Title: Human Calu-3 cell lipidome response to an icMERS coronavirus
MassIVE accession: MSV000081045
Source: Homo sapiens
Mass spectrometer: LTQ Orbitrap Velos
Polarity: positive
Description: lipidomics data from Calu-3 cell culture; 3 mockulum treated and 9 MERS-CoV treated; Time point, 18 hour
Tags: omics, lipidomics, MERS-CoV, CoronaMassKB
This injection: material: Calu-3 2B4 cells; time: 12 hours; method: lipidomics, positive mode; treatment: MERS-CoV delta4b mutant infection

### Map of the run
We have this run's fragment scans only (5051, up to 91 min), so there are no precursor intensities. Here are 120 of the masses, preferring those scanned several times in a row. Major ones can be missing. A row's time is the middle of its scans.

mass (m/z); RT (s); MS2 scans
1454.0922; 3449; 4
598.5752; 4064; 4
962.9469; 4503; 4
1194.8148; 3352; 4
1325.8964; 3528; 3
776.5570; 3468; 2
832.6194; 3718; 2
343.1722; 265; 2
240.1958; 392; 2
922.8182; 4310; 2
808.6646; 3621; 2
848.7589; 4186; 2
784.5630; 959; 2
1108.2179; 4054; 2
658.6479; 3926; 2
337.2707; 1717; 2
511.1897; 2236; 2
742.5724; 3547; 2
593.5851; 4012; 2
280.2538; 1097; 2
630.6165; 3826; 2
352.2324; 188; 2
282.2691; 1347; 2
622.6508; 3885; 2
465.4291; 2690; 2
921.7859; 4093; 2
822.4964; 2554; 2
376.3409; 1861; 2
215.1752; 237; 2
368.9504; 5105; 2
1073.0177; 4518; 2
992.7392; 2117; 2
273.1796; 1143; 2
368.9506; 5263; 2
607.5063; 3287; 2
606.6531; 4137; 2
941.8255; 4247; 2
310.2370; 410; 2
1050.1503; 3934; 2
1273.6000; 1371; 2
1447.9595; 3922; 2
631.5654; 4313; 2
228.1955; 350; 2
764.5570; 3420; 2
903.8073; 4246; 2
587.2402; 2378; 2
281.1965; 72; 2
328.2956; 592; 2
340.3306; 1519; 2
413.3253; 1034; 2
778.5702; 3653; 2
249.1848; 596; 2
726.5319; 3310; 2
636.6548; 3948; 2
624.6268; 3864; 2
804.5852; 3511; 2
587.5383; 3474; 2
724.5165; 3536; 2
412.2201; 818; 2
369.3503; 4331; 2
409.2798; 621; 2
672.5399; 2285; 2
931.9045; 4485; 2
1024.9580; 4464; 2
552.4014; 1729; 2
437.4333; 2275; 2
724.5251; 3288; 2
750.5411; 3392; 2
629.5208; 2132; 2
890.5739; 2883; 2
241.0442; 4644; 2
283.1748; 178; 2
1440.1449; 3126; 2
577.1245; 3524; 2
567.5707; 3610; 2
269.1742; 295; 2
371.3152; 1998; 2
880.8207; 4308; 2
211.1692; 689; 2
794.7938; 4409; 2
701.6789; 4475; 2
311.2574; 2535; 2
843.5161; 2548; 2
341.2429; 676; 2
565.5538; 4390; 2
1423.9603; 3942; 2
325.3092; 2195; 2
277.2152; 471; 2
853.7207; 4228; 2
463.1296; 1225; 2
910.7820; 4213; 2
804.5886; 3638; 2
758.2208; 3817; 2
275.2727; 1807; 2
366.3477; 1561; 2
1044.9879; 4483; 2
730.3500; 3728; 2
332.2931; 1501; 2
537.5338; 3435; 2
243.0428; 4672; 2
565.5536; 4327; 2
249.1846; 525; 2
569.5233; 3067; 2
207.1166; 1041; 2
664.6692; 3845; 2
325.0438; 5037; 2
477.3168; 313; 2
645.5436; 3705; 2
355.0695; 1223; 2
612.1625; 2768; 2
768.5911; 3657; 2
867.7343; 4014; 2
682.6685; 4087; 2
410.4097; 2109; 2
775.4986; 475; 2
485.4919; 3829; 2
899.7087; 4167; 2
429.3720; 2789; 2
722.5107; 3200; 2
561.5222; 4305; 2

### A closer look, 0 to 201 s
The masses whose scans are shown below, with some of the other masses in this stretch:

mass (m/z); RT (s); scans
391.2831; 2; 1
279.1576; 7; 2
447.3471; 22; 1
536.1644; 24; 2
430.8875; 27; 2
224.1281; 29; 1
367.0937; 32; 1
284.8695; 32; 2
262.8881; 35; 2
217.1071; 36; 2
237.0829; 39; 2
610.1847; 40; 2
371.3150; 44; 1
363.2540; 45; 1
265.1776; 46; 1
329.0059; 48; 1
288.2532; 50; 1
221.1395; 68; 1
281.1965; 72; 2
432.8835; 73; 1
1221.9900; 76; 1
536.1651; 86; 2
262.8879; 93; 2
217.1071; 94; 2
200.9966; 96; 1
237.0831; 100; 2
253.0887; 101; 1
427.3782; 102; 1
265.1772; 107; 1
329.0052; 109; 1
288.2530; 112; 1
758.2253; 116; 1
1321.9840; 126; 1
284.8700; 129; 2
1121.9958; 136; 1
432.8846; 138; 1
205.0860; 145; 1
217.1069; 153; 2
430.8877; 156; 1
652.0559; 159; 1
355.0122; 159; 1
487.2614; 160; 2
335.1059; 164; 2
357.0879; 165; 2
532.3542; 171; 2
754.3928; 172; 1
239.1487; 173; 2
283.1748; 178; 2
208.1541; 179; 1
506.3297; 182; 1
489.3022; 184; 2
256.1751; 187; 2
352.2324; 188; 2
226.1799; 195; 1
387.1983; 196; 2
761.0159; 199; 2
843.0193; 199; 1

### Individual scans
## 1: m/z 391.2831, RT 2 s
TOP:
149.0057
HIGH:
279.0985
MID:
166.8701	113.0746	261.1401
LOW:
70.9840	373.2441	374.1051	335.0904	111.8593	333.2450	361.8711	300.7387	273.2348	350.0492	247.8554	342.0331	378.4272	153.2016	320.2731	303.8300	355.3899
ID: Best ion formula, uncertain: C24H39O4+. This scan alone may not settle the call. Some main peaks are unassigned, so the spectrum may be mixed.

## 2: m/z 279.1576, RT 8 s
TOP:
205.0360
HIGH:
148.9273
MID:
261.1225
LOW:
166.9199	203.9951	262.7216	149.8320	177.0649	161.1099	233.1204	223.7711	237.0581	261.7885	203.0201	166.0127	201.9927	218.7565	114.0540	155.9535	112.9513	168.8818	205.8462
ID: The ion is C16H23O4+. This scan alone may not settle the call. Some main peaks are unassigned, so the spectrum may be mixed.

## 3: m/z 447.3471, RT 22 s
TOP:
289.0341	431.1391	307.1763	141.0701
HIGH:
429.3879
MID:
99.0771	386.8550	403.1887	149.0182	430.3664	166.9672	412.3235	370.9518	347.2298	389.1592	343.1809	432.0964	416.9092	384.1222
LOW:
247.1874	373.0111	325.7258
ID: Best ion formula, uncertain: C28H47O4+. This scan alone may not settle the call. Some main peaks are unassigned, so the spectrum may be mixed.

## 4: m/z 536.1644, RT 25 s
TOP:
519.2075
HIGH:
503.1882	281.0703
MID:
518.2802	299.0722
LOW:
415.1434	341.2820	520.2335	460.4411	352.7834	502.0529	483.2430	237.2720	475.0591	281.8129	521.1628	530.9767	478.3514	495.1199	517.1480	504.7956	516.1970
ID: Reads as siloxane background ion. This scan alone may not settle the call. Estimated probability 0.93.

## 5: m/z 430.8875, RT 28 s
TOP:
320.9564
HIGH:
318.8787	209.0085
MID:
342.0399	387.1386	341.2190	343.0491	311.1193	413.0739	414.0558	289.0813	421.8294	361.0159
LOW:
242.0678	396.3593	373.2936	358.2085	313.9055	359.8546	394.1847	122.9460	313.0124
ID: Reads as inorganic or metal-containing ion. This scan alone may not settle the call. Estimated probability 0.78.

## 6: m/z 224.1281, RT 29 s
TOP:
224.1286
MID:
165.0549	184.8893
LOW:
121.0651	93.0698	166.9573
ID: Best ion formula, uncertain: C12H18NO3+. The call may need more than this one scan. Estimated probability 0.69.
Assigned peaks:
  93.0698 C7H9+
  121.0651 C8H9O+
  165.0549 C9H9O3+ (C3H9N lost)
  224.1286 C12H18NO3+ precursor

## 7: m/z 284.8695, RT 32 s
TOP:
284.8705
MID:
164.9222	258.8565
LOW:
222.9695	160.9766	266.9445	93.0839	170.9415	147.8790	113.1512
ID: Reads as inorganic or metal-containing ion. Estimated probability 0.80.

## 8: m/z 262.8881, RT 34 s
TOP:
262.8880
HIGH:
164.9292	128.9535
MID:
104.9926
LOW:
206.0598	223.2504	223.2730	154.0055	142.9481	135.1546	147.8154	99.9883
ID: Reads as inorganic or metal-containing ion. Estimated probability 0.80.

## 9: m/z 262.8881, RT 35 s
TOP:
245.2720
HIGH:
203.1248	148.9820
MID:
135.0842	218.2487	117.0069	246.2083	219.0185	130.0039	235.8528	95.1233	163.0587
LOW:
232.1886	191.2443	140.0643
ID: Reads as inorganic or metal-containing ion. This scan alone may not settle the call. Estimated probability 0.78.

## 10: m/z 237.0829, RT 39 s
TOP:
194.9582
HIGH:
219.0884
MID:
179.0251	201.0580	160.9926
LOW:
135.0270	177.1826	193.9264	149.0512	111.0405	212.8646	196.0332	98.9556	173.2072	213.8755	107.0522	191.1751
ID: Reads as inorganic or metal-containing ion. This scan alone may not settle the call. Estimated probability 0.91.

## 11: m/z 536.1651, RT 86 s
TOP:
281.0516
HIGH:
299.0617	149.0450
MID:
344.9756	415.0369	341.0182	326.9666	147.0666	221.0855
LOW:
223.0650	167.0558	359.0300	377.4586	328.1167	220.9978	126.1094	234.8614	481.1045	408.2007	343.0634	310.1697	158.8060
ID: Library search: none. No confident formula. Fragments with one fitting formula: 149.0450 C5H9O5+, 147.0666 C7H7N4+.

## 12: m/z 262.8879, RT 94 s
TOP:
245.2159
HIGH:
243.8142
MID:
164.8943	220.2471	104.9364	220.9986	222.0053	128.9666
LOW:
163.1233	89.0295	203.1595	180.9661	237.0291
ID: Reads as inorganic or metal-containing ion. This scan alone may not settle the call. Estimated probability 0.78.

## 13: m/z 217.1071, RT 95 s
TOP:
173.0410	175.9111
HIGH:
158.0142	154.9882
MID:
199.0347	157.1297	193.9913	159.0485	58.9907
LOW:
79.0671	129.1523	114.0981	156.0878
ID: Best ion formula, uncertain: C10H17O5+. This scan alone may not settle the call. Some main peaks are unassigned, so the spectrum may be mixed.

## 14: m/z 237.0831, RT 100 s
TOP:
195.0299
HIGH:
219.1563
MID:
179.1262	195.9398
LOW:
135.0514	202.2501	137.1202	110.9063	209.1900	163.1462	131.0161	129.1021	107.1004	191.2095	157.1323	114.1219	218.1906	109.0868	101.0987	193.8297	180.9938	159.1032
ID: Reads as inorganic or metal-containing ion. This scan alone may not settle the call. Estimated probability 0.91.

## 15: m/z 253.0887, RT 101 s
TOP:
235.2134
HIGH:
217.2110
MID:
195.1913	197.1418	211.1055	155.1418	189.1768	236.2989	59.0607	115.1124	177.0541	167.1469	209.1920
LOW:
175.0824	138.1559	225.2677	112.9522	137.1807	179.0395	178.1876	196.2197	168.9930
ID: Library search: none. No confident formula. Fragments with one fitting formula: 115.1124 C7H15O+.

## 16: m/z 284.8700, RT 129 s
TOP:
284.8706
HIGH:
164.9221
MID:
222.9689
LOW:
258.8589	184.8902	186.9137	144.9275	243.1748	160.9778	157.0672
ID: Reads as inorganic or metal-containing ion. Estimated probability 0.80.

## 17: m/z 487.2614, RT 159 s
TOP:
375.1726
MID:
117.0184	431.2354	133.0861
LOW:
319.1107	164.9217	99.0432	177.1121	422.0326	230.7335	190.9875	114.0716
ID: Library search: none. No confident formula. Fragments with one fitting formula: 133.0861 C6H13O3+, 117.0184 C4H5O4+.

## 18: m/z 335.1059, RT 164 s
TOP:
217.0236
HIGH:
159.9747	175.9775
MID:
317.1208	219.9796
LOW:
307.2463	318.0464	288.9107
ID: The ion is C16H19N2O4S+. This scan alone may not settle the call. Some main peaks are unassigned, so the spectrum may be mixed.

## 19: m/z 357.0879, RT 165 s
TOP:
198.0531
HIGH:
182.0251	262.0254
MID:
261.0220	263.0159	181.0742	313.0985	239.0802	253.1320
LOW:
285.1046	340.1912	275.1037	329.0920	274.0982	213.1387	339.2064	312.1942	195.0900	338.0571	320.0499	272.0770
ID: Likely Penicillin G, CC1(C)SC2C(NC(=O)Cc3ccccc3)C(=O)N2C1C(=O)O or a close isomer (C16H18N2O4S, [M+Na]+). Estimated probability 0.86. Likely class: Peptidomimetics.
Assigned peaks:
  181.0742 C10H10N2Na+
  182.0251 C6H9NNaO2S+
  198.0531 C10H9NNaO2+
  239.0802 C12H12N2NaO2+
  253.1320 C14H18N2NaO+
  261.0220 C13H9O4S+ (C3H9N2Na lost)
  275.1037 C14H15N2O4+ (C2H3NaS lost)
  285.1046 C14H18N2NaOS+ (C2O3 lost)
  313.0985 C15H18N2NaO2S+ (CO2 lost)

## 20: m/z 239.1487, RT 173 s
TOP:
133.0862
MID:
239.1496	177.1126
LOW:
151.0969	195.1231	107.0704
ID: [M+H]+ of C10H22O6; best candidate, uncertain: pentaethylene glycol, OCCOCCOCCOCCOCCO. Estimated probability 0.68. Likely class: Organooxygen compounds.
Candidates for C10H22O6 [M+H]+, with the chance of each:
  pentaethylene glycol, OCCOCCOCCOCCOCCO: 0.68
  not listed: 0.32
Assigned peaks:
  133.0862 C6H13O3+
  151.0969 C6H15O4+ (C4H8O2 lost)
  177.1126 C8H17O4+ (C2H6O2 lost)
  195.1231 C8H19O5+ (C2H4O lost)
  239.1496 C10H23O6+ precursor

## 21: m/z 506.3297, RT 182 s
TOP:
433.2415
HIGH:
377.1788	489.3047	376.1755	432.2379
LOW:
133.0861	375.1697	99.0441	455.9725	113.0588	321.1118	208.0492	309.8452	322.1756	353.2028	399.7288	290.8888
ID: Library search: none. No confident formula. Losses from the precursor: NH3 to 489.3047. Fragments with one fitting formula: 133.0861 C6H13O3+, 99.0441 C5H7O2+.

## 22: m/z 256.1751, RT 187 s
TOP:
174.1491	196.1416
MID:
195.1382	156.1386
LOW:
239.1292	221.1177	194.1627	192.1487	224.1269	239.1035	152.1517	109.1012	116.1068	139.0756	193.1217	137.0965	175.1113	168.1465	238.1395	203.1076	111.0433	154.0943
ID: Best ion formula, uncertain: C10H26NO6+. This ion alone may not settle the call.

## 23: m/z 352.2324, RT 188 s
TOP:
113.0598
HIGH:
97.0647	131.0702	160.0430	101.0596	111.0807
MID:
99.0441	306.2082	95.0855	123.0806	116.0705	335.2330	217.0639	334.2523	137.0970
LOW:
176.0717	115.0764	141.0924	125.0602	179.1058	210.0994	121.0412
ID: Likely formula C16H30O7 ([M+NH4]+, ion C16H34NO7+). Estimated probability 0.84.
Assigned peaks:
  95.0855 C7H11+
  97.0647 C6H9O+
  99.0441 C5H7O2+
  101.0596 C5H9O2+
  111.0807 C7H11O+
  113.0598 C6H9O2+
  115.0764 C6H11O2+
  123.0806 C8H11O+
  125.0602 C7H9O2+
  131.0702 C6H11O3+
  137.0970 C9H13O+
  176.0717 C10H10NO2+

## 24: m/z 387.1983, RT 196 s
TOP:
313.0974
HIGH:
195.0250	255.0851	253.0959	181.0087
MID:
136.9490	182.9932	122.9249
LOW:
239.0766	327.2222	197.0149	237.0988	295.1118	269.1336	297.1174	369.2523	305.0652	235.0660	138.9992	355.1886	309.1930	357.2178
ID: Best ion formula, uncertain: C17H32NaO8+. This scan alone may not settle the call. Some main peaks are unassigned, so the spectrum may be mixed.

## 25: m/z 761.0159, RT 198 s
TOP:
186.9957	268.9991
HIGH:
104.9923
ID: Likely salt cluster ion: C18H27O18Na10+. Estimated probability 0.85.

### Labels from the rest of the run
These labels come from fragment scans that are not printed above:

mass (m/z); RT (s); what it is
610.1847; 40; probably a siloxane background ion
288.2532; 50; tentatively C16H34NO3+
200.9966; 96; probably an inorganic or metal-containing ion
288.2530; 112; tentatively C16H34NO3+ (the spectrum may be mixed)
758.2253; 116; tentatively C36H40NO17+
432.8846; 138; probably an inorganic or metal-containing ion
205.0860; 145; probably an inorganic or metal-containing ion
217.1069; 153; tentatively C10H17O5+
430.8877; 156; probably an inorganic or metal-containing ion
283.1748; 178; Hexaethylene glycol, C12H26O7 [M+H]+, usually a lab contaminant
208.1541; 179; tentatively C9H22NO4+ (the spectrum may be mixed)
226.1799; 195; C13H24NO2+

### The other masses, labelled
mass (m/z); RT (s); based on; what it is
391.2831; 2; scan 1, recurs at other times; tentatively C24H39O4+ (the spectrum may be mixed) (perhaps background, or a peak's tail)
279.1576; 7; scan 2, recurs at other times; probably C16H23O4+ (the spectrum may be mixed) (perhaps background, or a peak's tail)
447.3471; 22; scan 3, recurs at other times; tentatively C28H47O4+ (the spectrum may be mixed) (perhaps background, or a peak's tail)
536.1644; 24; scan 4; probably a siloxane background ion
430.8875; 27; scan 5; probably an inorganic or metal-containing ion
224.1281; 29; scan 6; tentatively C12H18NO3+
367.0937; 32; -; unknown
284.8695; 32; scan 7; probably an inorganic or metal-containing ion
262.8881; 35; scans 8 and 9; probably an inorganic or metal-containing ion
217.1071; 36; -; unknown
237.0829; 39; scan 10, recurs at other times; probably an inorganic or metal-containing ion (perhaps background, or a peak's tail)
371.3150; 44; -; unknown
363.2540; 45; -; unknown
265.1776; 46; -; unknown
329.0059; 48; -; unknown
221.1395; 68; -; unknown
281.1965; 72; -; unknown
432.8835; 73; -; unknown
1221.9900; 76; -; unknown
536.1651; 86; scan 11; unknown
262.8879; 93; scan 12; probably an inorganic or metal-containing ion
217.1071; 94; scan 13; tentatively C10H17O5+ (the spectrum may be mixed)
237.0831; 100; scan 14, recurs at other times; probably an inorganic or metal-containing ion (perhaps background, or a peak's tail)
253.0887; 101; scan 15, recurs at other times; unknown (perhaps background, or a peak's tail)
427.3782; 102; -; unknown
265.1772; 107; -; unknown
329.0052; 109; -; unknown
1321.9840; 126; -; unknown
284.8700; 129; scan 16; probably an inorganic or metal-containing ion
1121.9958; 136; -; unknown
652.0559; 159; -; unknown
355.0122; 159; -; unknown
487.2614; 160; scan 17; unknown
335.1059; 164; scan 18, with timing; probably [M+H]+ of the molecule that gives 357.0879 (likely Penicillin G or an isomer)
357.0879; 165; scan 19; likely Penicillin G or an isomer, C16H18N2O4S [M+Na]+
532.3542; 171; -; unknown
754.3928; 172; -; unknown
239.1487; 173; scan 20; tentatively pentaethylene glycol, C10H22O6 [M+H]+, usually a lab contaminant
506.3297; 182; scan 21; unknown
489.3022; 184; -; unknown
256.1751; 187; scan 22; tentatively C10H26NO6+
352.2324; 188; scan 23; probably C16H30O7 [M+NH4]+
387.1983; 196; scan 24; tentatively C17H32NaO8+ (the spectrum may be mixed)
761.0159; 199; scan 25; probably a salt cluster ion
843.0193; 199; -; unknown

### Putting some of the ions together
- At 165 s, 2 masses probably come from one molecule, likely Penicillin G or an isomer (C16H18N2O4S): 357.0879 [M+Na]+ and 335.1059 [M+H]+.